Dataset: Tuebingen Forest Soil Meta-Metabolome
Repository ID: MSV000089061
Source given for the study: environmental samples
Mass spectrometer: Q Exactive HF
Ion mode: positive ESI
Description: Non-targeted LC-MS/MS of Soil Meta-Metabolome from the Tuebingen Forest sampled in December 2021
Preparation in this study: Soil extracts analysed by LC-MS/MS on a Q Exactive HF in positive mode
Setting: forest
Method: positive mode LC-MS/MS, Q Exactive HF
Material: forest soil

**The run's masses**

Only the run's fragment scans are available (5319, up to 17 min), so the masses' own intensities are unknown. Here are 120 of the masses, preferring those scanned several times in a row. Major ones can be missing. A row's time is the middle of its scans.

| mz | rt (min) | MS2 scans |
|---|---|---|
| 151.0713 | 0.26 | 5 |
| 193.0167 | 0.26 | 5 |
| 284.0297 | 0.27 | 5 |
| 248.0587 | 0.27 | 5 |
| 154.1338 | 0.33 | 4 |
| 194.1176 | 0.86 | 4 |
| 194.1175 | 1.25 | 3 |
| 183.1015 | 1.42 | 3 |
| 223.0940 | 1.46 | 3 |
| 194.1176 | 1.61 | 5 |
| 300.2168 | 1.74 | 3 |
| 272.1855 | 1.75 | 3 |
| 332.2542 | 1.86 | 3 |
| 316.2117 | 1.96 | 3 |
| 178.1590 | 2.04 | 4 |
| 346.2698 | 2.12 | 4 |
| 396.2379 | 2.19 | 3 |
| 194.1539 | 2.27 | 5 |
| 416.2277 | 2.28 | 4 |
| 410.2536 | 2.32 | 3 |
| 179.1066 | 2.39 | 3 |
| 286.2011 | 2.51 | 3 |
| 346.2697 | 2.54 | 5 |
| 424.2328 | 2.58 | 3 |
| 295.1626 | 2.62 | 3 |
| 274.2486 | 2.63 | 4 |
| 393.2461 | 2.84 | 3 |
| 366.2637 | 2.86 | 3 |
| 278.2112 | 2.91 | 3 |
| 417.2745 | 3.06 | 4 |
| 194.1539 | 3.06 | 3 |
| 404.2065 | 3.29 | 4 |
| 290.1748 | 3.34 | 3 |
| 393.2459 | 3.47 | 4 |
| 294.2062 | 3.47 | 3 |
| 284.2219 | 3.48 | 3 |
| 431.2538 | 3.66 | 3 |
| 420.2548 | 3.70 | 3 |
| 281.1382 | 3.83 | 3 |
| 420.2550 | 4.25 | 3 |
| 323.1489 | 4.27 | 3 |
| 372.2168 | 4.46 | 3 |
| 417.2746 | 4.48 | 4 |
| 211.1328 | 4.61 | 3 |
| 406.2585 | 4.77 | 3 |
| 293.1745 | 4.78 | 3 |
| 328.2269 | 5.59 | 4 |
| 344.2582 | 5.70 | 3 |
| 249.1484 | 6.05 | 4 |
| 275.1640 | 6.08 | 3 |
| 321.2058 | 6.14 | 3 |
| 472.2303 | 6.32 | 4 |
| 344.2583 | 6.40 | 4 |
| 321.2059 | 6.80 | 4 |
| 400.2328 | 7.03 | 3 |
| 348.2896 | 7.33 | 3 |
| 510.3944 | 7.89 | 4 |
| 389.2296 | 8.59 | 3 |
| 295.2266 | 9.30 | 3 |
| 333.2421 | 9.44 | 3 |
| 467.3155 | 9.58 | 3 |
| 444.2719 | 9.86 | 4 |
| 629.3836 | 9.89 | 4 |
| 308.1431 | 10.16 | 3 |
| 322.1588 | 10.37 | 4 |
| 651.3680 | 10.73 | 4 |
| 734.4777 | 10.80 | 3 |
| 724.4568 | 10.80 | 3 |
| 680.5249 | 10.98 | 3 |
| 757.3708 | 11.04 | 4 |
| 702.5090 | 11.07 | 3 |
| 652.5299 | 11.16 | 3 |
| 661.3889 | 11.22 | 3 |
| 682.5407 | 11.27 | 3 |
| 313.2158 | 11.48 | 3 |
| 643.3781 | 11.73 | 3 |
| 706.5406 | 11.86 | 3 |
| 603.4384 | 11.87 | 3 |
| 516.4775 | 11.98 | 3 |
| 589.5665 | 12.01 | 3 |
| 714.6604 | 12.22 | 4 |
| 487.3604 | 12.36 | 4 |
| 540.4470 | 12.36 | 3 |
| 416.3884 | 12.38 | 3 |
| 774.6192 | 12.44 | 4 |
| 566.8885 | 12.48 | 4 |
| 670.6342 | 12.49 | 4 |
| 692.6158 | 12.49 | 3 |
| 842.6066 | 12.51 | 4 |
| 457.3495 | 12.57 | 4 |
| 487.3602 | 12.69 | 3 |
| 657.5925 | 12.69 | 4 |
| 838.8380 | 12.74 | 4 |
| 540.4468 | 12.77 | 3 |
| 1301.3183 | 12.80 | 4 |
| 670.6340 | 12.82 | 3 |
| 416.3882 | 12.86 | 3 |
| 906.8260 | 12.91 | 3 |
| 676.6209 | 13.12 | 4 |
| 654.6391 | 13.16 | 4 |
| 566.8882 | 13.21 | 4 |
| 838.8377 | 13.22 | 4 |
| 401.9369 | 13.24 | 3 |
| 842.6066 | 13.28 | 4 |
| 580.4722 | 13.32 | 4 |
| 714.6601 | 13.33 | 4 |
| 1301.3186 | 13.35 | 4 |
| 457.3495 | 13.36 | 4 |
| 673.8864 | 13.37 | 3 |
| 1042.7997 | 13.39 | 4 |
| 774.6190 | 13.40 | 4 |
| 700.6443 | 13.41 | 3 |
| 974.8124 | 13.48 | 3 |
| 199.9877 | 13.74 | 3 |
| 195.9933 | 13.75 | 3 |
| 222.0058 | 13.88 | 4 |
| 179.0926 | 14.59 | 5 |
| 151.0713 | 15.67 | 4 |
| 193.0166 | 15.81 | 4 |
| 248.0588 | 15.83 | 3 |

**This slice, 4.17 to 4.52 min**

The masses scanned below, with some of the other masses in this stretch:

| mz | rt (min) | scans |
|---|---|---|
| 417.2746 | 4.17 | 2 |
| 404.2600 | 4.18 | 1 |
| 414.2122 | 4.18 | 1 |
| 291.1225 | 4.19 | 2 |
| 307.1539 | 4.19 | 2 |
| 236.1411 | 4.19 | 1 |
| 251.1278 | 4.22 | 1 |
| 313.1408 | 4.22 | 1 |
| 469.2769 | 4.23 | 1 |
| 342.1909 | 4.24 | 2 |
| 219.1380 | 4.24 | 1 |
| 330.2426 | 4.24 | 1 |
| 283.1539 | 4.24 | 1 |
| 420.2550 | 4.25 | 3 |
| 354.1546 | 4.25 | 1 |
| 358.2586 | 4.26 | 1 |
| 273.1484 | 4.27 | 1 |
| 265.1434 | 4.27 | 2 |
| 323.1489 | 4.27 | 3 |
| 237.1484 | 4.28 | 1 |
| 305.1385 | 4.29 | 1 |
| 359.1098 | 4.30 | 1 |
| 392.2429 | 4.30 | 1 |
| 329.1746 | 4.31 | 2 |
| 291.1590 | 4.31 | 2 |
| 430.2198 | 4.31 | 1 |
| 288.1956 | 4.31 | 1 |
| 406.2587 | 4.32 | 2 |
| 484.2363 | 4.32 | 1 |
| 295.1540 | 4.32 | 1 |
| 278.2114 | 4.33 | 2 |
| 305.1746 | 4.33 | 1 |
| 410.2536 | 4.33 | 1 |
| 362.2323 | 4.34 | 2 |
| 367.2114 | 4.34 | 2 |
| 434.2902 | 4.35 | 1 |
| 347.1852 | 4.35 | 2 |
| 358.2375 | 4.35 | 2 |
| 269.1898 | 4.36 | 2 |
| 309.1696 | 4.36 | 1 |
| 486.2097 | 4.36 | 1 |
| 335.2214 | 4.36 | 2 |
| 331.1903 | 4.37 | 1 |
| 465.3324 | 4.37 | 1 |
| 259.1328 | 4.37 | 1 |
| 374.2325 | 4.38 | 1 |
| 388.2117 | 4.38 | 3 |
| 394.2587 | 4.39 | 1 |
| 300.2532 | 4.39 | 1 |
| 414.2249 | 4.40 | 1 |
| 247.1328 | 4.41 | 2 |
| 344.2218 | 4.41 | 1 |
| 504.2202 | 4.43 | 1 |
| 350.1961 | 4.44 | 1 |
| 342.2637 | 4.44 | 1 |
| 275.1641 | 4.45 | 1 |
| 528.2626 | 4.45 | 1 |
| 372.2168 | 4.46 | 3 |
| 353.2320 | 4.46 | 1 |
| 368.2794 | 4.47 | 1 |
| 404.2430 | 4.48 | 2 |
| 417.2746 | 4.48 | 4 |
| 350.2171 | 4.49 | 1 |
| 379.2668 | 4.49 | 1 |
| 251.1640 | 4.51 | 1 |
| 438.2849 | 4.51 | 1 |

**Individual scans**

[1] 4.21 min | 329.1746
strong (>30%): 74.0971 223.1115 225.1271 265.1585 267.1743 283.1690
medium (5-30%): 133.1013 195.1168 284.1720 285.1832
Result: Composition C20H25O4+; not identified further. Estimated probability 0.99.
Peak assignments: 195.1168 = C15H15+ | 223.1115 = C16H15O+ | 225.1271 = C16H17O+ | 265.1585 = C19H21O+ (CH2O2 + H2O lost) | 267.1743 = C19H23O+ (CH2O3 lost) | 283.1690 = C19H23O2+ (CH2O2 lost)

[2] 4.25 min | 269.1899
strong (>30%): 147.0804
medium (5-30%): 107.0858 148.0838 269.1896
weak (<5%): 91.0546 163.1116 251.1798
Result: Composition C19H25O+; not identified further. Estimated probability 0.98.
Peak assignments: 107.0858 = C8H11+ | 147.0804 = C10H11O+ | 269.1896 = C19H25O+ (precursor)

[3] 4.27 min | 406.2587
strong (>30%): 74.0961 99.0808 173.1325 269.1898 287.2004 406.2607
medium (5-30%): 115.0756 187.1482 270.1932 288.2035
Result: Composition C23H36NO5+; not identified further. Estimated probability 0.97.
Peak assignments: 74.0961 = C4H12N+ | 99.0808 = C6H11O+ | 115.0756 = C6H11O2+ | 187.1482 = C14H19+ | 269.1898 = C19H25O+ | 287.2004 = C19H27O2+ | 406.2607 = C23H36NO5+ (precursor)

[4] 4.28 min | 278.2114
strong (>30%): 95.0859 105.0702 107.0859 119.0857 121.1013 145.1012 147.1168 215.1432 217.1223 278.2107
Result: Composition C17H28NO2+; not identified further. Estimated probability 0.98.
Peak assignments: 95.0859 = C7H11+ | 105.0702 = C8H9+ | 107.0859 = C8H11+ | 119.0857 = C9H11+ | 215.1432 = C15H19O+ | 278.2107 = C17H28NO2+ (precursor)

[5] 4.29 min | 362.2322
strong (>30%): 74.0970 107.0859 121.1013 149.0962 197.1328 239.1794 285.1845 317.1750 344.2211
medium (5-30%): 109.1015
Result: Composition C21H32NO4+; not identified further. Estimated probability 1.00.
Peak assignments: 107.0859 = C8H11+ | 109.1015 = C8H13+ | 197.1328 = C15H17+ | 239.1794 = C18H23+ | 285.1845 = C19H25O2+ (C2H7NO2 lost) | 317.1750 = C19H25O4+ (C2H7N lost)

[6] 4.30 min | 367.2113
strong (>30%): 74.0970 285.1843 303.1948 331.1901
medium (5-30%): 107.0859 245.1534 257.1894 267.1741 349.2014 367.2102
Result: Likely formula C20H30O6 ([M+H]+, ion C20H31O6+).

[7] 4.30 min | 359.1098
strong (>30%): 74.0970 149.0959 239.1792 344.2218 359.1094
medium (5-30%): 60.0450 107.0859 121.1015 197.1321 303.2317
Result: Composition C17H20NaO7+; not identified further. This ion alone may not settle the call. Estimated probability 0.96.
Peak assignments: 107.0859 = C8H11+ | 197.1321 = C15H17+ | 359.1094 = C17H20NaO7+ (precursor)

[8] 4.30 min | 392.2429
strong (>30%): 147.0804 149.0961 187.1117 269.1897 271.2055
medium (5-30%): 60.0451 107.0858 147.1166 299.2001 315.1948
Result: Best ion formula, uncertain: C22H34NO5+. Estimated probability 0.84.
Peak assignments: 107.0858 = C8H11+ | 147.0804 = C10H11O+ | 187.1117 = C13H15O+ | 269.1897 = C19H25O+ | 271.2055 = C19H27O+ | 299.2001 = C20H27O2+ (C2H7NO3 lost)

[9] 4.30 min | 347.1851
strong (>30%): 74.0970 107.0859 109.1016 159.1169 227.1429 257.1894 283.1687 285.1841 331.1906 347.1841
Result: Composition C20H27O5+; not identified further. Estimated probability 1.00.
Peak assignments: 107.0859 = C8H11+ | 109.1016 = C8H13+ | 227.1429 = C16H19O+ | 257.1894 = C18H25O+ (C2H2O4 lost) | 283.1687 = C19H23O2+ (CH2O2 + H2O lost) | 347.1841 = C20H27O5+ (precursor)

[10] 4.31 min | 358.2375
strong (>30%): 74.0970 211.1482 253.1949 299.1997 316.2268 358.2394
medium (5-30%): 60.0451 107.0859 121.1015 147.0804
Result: Composition C22H32NO3+; not identified further. Estimated probability 0.99.
Peak assignments: 60.0451 = C2H6NO+ | 74.0970 = C4H12N+ | 107.0859 = C8H11+ | 147.0804 = C10H11O+ | 211.1482 = C16H19+ | 253.1949 = C19H25+ | 316.2268 = C20H30NO2+ (C2H2O lost) | 358.2394 = C22H32NO3+ (precursor)

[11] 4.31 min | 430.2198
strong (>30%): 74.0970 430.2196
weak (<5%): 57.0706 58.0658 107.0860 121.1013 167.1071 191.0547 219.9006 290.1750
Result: Composition C22H33NNaO6+; not identified further. This ion alone may not settle the call. Estimated probability 0.93.
Peak assignments: 57.0706 = C4H9+ | 58.0658 = C3H8N+ | 74.0970 = C4H12N+ | 107.0860 = C8H11+ | 167.1071 = C10H15O2+ | 191.0547 = C7H11O6+ | 290.1750 = C17H24NO3+ | 430.2196 = C22H33NNaO6+ (precursor)

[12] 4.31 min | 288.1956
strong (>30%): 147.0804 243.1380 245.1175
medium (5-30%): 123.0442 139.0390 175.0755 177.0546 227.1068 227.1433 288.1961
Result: Best ion formula, uncertain: C18H26NO2+. Estimated probability 0.60.
Peak assignments: 123.0442 = C7H7O2+ | 147.0804 = C10H11O+ | 175.0755 = C11H11O2+ | 227.1433 = C16H19O+ (C2H7NO lost) | 243.1380 = C16H19O2+ (C2H7N lost) | 288.1961 = C18H26NO2+ (precursor)

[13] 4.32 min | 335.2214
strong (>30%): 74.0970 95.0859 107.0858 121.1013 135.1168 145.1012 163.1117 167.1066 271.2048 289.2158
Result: Likely formula C20H30O4 ([M+H]+, ion C20H31O4+). Estimated probability 0.84.
Peak assignments: 95.0859 = C7H11+ | 107.0858 = C8H11+ | 163.1117 = C11H15O+ | 167.1066 = C10H15O2+ | 289.2158 = C19H29O2+ (CH2O2 lost)
Ranked candidates for C20H30O4 [M+H]+: Agathic acid, C=C1CCC2C(C)(C(=O)O)CCCC2(C)C1CCC(C)=CC(=O)O 0.07 | CC1(C(=O)O)CCCC2(C)C3CCC4CC3(CCC12)CC4C(=O)O 0.07 | C=CC1(C)CC(O)C2(CCC3C(C)(C(=O)O)CCCC3(C)C2=O)C1 0.05 | 9,13-Epidioxy-8(14)-abieten-18-oic acid, CC(C)C12C=C3CCC4C(C)(C(=O)O)CCCC4(C)C3(CC1)OO2 0.05 | something else 0.76

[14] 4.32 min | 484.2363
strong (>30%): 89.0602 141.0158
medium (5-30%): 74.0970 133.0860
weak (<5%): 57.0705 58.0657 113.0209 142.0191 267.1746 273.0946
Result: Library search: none. No formula scored well. Fragments with one fitting formula: 89.0602 C4H9O2+.

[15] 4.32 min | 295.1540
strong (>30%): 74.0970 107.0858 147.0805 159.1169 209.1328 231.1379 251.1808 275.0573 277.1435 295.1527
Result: Likely formula C16H22O5 ([M+H]+, ion C16H23O5+). Estimated probability 0.90.
Peak assignments: 107.0858 = C8H11+ | 147.0805 = C10H11O+ | 231.1379 = C15H19O2+ (CH2O2 + H2O lost) | 277.1435 = C16H21O4+ (H2O lost) | 295.1527 = C16H23O5+ (precursor)

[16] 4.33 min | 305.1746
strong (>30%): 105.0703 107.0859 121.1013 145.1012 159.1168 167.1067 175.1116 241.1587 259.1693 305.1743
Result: Composition C18H25O4+; not identified further. Estimated probability 0.97.
Peak assignments: 105.0703 = C8H9+ | 107.0859 = C8H11+ | 167.1067 = C10H15O2+ | 175.1116 = C12H15O+ | 241.1587 = C17H21O+ (CH2O2 + H2O lost) | 259.1693 = C17H23O2+ (CH2O2 lost) | 305.1743 = C18H25O4+ (precursor)

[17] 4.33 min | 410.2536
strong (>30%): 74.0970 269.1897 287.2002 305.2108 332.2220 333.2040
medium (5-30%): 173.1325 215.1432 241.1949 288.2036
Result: Composition C22H36NO6+; not identified further. Estimated probability 0.95.
Peak assignments: 74.0970 = C4H12N+ | 215.1432 = C15H19O+ | 241.1949 = C18H25+ | 269.1897 = C19H25O+ | 287.2002 = C19H27O2+ | 305.2108 = C19H29O3+ | 332.2220 = C20H30NO3+ (C2H6O3 lost)

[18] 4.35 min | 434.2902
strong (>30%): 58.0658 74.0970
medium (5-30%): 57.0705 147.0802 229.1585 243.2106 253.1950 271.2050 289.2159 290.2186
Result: Likely formula C25H39NO5 ([M+H]+, ion C25H40NO5+). Estimated probability 0.84.
Peak assignments: 57.0705 = C4H9+ | 58.0658 = C3H8N+ | 74.0970 = C4H12N+ | 147.0802 = C10H11O+ | 229.1585 = C16H21O+ | 243.2106 = C18H27+ | 253.1950 = C19H25+ | 289.2159 = C19H29O2+

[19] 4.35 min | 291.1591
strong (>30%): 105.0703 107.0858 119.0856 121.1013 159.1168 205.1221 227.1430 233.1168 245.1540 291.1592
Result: Likely formula C17H22O4 ([M+H]+, ion C17H23O4+). Estimated probability 0.73.
Peak assignments: 105.0703 = C8H9+ | 107.0858 = C8H11+ | 119.0856 = C9H11+ | 205.1221 = C13H17O2+ (C4H6O2 lost) | 227.1430 = C16H19O+ (CH2O2 + H2O lost) | 233.1168 = C14H17O3+ (C3H6O lost) | 245.1540 = C16H21O2+ (CH2O2 lost) | 291.1592 = C17H23O4+ (precursor)

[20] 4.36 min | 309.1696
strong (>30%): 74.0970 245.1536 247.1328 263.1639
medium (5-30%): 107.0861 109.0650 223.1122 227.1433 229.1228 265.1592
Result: Likely formula C17H24O5 ([M+H]+, ion C17H25O5+). Estimated probability 0.77.
Peak assignments: 107.0861 = C8H11+ | 109.0650 = C7H9O+ | 223.1122 = C16H15O+ | 227.1433 = C16H19O+ | 229.1228 = C15H17O2+ | 245.1536 = C16H21O2+ (CH2O2 + H2O lost) | 247.1328 = C15H19O3+ (C2H6O2 lost) | 263.1639 = C16H23O3+ (CH2O2 lost)

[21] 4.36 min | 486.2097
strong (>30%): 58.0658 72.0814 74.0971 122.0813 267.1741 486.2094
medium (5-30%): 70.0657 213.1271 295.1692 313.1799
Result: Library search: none. No formula scored well. Fragments with one fitting formula: 122.0813 C4H12NO3+.

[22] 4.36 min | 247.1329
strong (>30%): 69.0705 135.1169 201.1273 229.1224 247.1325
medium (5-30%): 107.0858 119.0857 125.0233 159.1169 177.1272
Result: Composition C15H19O3+; not identified further. Estimated probability 1.00.
Peak assignments: 69.0705 = C5H9+ | 107.0858 = C8H11+ | 119.0857 = C9H11+ | 125.0233 = C6H5O3+ | 177.1272 = C12H17O+ (C3H2O2 lost) | 201.1273 = C14H17O+ (CH2O2 lost) | 229.1224 = C15H17O2+ (H2O lost) | 247.1325 = C15H19O3+ (precursor)

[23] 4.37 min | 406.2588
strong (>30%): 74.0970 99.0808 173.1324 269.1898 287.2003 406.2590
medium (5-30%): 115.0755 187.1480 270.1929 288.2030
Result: Composition C23H36NO5+; not identified further. Estimated probability 0.97.
Peak assignments: 74.0970 = C4H12N+ | 99.0808 = C6H11O+ | 115.0755 = C6H11O2+ | 187.1480 = C14H19+ | 269.1898 = C19H25O+ | 287.2003 = C19H27O2+ | 406.2590 = C23H36NO5+ (precursor)

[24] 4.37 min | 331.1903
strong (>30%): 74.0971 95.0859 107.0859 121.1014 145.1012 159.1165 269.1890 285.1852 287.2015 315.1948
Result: Composition C20H27O4+; not identified further. Estimated probability 1.00.
Peak assignments: 95.0859 = C7H11+ | 107.0859 = C8H11+ | 285.1852 = C19H25O2+ (CH2O2 lost) | 287.2015 = C19H27O2+ (CO2 lost)

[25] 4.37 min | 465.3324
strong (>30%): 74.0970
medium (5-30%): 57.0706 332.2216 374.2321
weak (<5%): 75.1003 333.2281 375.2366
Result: Best ion formula, uncertain: C26H45N2O5+. This ion alone may not settle the call. Estimated probability 0.73.
Peak assignments: 57.0706 = C4H9+ | 74.0970 = C4H12N+ | 332.2216 = C20H30NO3+

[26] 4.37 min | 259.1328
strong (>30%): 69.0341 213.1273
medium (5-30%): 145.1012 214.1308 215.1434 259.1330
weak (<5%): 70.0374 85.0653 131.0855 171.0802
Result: Likely formula C16H18O3 ([M+H]+, ion C16H19O3+). Estimated probability 0.77.
Peak assignments: 69.0341 = C4H5O+ | 85.0653 = C5H9O+ | 171.0802 = C12H11O+ (C4H8O2 lost) | 213.1273 = C15H17O+ (CH2O2 lost) | 215.1434 = C15H19O+ (CO2 lost) | 259.1330 = C16H19O3+ (precursor)

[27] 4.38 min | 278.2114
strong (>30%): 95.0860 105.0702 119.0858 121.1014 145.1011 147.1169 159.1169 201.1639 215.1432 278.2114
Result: Composition C17H28NO2+; not identified further. Estimated probability 0.98.
Peak assignments: 95.0860 = C7H11+ | 105.0702 = C8H9+ | 119.0858 = C9H11+ | 201.1639 = C15H21+ (C2H7NO2 lost) | 215.1432 = C15H19O+ | 278.2114 = C17H28NO2+ (precursor)

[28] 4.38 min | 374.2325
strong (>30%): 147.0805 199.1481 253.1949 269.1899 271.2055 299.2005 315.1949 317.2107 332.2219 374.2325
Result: Likely formula C22H31NO4 ([M+H]+, ion C22H32NO4+). Estimated probability 0.76.
Peak assignments: 147.0805 = C10H11O+ | 199.1481 = C15H19+ | 253.1949 = C19H25+ | 269.1899 = C19H25O+ | 271.2055 = C19H27O+ | 299.2005 = C20H27O2+ (C2H5NO2 lost) | 317.2107 = C20H29O3+ (C2H3NO lost) | 332.2219 = C20H30NO3+ (C2H2O lost) | 374.2325 = C22H32NO4+ (precursor)

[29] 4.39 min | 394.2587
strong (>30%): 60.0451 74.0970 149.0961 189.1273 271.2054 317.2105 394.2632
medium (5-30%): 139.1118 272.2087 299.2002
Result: Composition C22H36NO5+; not identified further. Estimated probability 1.00. Class: Prenol lipids.
Peak assignments: 60.0451 = C2H6NO+ | 74.0970 = C4H12N+ | 139.1118 = C9H15O+ | 189.1273 = C13H17O+ | 271.2054 = C19H27O+ | 299.2002 = C20H27O2+ | 394.2632 = C22H36NO5+ (precursor)

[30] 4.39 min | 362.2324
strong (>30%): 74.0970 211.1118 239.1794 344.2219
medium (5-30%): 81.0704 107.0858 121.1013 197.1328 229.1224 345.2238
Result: Composition C21H32NO4+; not identified further. Estimated probability 1.00.
Peak assignments: 81.0704 = C6H9+ | 107.0858 = C8H11+ | 197.1328 = C15H17+ | 229.1224 = C15H17O2+ | 239.1794 = C18H23+ | 344.2219 = C21H30NO3+ (H2O lost)

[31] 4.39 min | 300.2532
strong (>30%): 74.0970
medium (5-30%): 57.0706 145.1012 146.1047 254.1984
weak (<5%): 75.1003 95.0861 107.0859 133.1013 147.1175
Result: Best ion formula, uncertain: C17H34NO3+. Estimated probability 0.77.
Peak assignments: 57.0706 = C4H9+ | 107.0859 = C8H11+

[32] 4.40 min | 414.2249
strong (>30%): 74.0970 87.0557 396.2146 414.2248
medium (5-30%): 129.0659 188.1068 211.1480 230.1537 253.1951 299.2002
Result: Composition C22H33NNaO5+; not identified further. This ion alone may not settle the call. Estimated probability 0.94.
Peak assignments: 74.0970 = C4H12N+ | 188.1068 = C12H14NO+ | 211.1480 = C16H19+ | 230.1537 = C15H20NO+ | 253.1951 = C19H25+ | 299.2002 = C20H27O2+ | 396.2146 = C22H31NNaO4+ (H2O lost) | 414.2248 = C22H33NNaO5+ (precursor)

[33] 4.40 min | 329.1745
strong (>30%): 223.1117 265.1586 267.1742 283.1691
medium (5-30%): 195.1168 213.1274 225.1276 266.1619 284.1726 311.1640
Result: Composition C20H25O4+; not identified further. Estimated probability 1.00.
Peak assignments: 195.1168 = C15H15+ | 213.1274 = C15H17O+ | 223.1117 = C16H15O+ | 225.1276 = C16H17O+ | 265.1586 = C19H21O+ (CH2O2 + H2O lost) | 267.1742 = C19H23O+ (CH2O3 lost) | 283.1691 = C19H23O2+ (CH2O2 lost) | 311.1640 = C20H23O3+ (H2O lost)

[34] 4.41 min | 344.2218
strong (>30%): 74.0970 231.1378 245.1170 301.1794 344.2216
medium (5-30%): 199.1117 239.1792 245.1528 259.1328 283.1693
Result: Best ion formula, uncertain: C21H30NO3+. May be an in-source fragment. Estimated probability 0.81.
Peak assignments: 74.0970 = C4H12N+ | 199.1117 = C14H15O+ | 231.1378 = C15H19O2+ | 239.1792 = C18H23+ | 245.1170 = C15H17O3+ (C6H13N lost) | 259.1328 = C16H19O3+ (C5H11N lost) | 283.1693 = C19H23O2+ (C2H7NO lost) | 301.1794 = C19H25O3+ (C2H5N lost) | 344.2216 = C21H30NO3+ (precursor)

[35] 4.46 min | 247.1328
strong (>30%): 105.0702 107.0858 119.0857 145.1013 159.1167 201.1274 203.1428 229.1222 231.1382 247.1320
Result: Composition C15H19O3+; not identified further. Estimated probability 0.99.
Peak assignments: 105.0702 = C8H9+ | 107.0858 = C8H11+ | 119.0857 = C9H11+ | 201.1274 = C14H17O+ (CH2O2 lost) | 203.1428 = C14H19O+ (CO2 lost) | 229.1222 = C15H17O2+ (H2O lost) | 247.1320 = C15H19O3+ (precursor)

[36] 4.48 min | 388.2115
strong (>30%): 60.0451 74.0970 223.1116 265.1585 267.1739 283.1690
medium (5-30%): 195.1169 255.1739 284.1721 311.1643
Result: Best ion formula, uncertain: C22H30NO5+. Estimated probability 0.79.
Peak assignments: 60.0451 = C2H6NO+ | 74.0970 = C4H12N+ | 195.1169 = C15H15+ | 223.1116 = C16H15O+ | 255.1739 = C18H23O+ | 265.1585 = C19H21O+ | 267.1739 = C19H23O+ | 283.1690 = C19H23O2+ | 311.1643 = C20H23O3+ (C2H7NO2 lost)

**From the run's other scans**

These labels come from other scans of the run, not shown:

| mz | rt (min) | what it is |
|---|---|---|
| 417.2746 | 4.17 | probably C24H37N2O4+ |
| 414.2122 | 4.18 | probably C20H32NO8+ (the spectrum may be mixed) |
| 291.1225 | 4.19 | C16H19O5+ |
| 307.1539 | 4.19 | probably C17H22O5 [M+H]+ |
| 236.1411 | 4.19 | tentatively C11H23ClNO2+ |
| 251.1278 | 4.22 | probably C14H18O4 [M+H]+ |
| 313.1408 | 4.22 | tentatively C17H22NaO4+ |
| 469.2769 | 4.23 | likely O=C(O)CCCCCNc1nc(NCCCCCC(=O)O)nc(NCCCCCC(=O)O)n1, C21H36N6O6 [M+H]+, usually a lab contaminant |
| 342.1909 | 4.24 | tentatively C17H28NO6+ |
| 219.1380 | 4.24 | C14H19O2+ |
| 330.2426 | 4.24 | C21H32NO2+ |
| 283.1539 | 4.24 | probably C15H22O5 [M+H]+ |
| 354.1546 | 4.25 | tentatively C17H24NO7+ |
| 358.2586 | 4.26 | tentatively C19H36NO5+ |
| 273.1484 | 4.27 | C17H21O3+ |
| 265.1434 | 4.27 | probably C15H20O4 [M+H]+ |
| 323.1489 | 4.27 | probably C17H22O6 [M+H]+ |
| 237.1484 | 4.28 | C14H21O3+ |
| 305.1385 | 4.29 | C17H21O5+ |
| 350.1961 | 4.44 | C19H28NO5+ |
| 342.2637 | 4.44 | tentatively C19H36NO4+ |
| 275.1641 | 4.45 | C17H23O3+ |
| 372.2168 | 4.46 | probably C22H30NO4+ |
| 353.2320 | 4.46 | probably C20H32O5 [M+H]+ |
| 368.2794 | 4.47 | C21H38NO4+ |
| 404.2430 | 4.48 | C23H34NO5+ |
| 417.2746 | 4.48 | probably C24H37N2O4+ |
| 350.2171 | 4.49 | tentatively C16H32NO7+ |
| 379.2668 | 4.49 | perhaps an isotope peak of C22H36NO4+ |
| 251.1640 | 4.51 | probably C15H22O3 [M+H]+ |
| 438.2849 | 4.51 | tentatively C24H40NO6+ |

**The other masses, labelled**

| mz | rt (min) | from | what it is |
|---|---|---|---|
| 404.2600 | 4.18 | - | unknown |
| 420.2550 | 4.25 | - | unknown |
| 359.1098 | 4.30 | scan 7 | probably C17H20NaO7+ |
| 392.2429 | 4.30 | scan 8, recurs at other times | tentatively C22H34NO5+ (perhaps background, or a peak's tail) |
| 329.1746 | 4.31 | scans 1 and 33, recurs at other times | C20H25O4+ (perhaps background, or a peak's tail) |
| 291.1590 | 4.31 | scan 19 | probably C17H22O4 [M+H]+ |
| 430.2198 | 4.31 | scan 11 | probably C22H33NNaO6+ |
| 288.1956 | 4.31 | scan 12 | tentatively C18H26NO2+ |
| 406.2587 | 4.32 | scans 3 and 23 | C23H36NO5+ |
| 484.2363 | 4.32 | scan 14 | unknown |
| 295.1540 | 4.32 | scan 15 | probably C16H22O5 [M+H]+ |
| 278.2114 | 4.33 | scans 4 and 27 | C17H28NO2+ |
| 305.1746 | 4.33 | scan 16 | C18H25O4+ |
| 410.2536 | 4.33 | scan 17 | C22H36NO6+ |
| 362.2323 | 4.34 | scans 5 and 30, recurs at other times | C21H32NO4+ (perhaps background, or a peak's tail) |
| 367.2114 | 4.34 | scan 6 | probably C20H30O6 [M+H]+ |
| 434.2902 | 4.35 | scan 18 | probably C25H39NO5 [M+H]+ |
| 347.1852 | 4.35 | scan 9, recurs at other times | C20H27O5+ (perhaps background, or a peak's tail) |
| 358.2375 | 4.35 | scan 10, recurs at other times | C22H32NO3+ (perhaps background, or a peak's tail) |
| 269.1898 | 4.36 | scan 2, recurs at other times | C19H25O+ (perhaps background, or a peak's tail) |
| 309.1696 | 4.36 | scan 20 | probably C17H24O5 [M+H]+ |
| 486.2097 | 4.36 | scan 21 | unknown |
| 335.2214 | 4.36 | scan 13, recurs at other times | probably C20H30O4 [M+H]+ (perhaps background, or a peak's tail) |
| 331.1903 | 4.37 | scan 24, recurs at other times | C20H27O4+ (perhaps background, or a peak's tail) |
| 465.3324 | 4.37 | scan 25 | tentatively C26H45N2O5+ |
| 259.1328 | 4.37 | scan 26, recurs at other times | probably C16H18O3 [M+H]+ (perhaps background, or a peak's tail) |
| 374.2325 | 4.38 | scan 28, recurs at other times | probably C22H31NO4 [M+H]+ (perhaps background, or a peak's tail) |
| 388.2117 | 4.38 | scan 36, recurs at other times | tentatively C22H30NO5+ (perhaps background, or a peak's tail) |
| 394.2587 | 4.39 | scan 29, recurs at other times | C22H36NO5+ (perhaps background, or a peak's tail) |
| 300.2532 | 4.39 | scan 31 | tentatively C17H34NO3+ |
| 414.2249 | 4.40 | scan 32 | probably C22H33NNaO5+ |
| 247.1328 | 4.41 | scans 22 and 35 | C15H19O3+ |
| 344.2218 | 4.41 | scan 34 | tentatively C21H30NO3+ |
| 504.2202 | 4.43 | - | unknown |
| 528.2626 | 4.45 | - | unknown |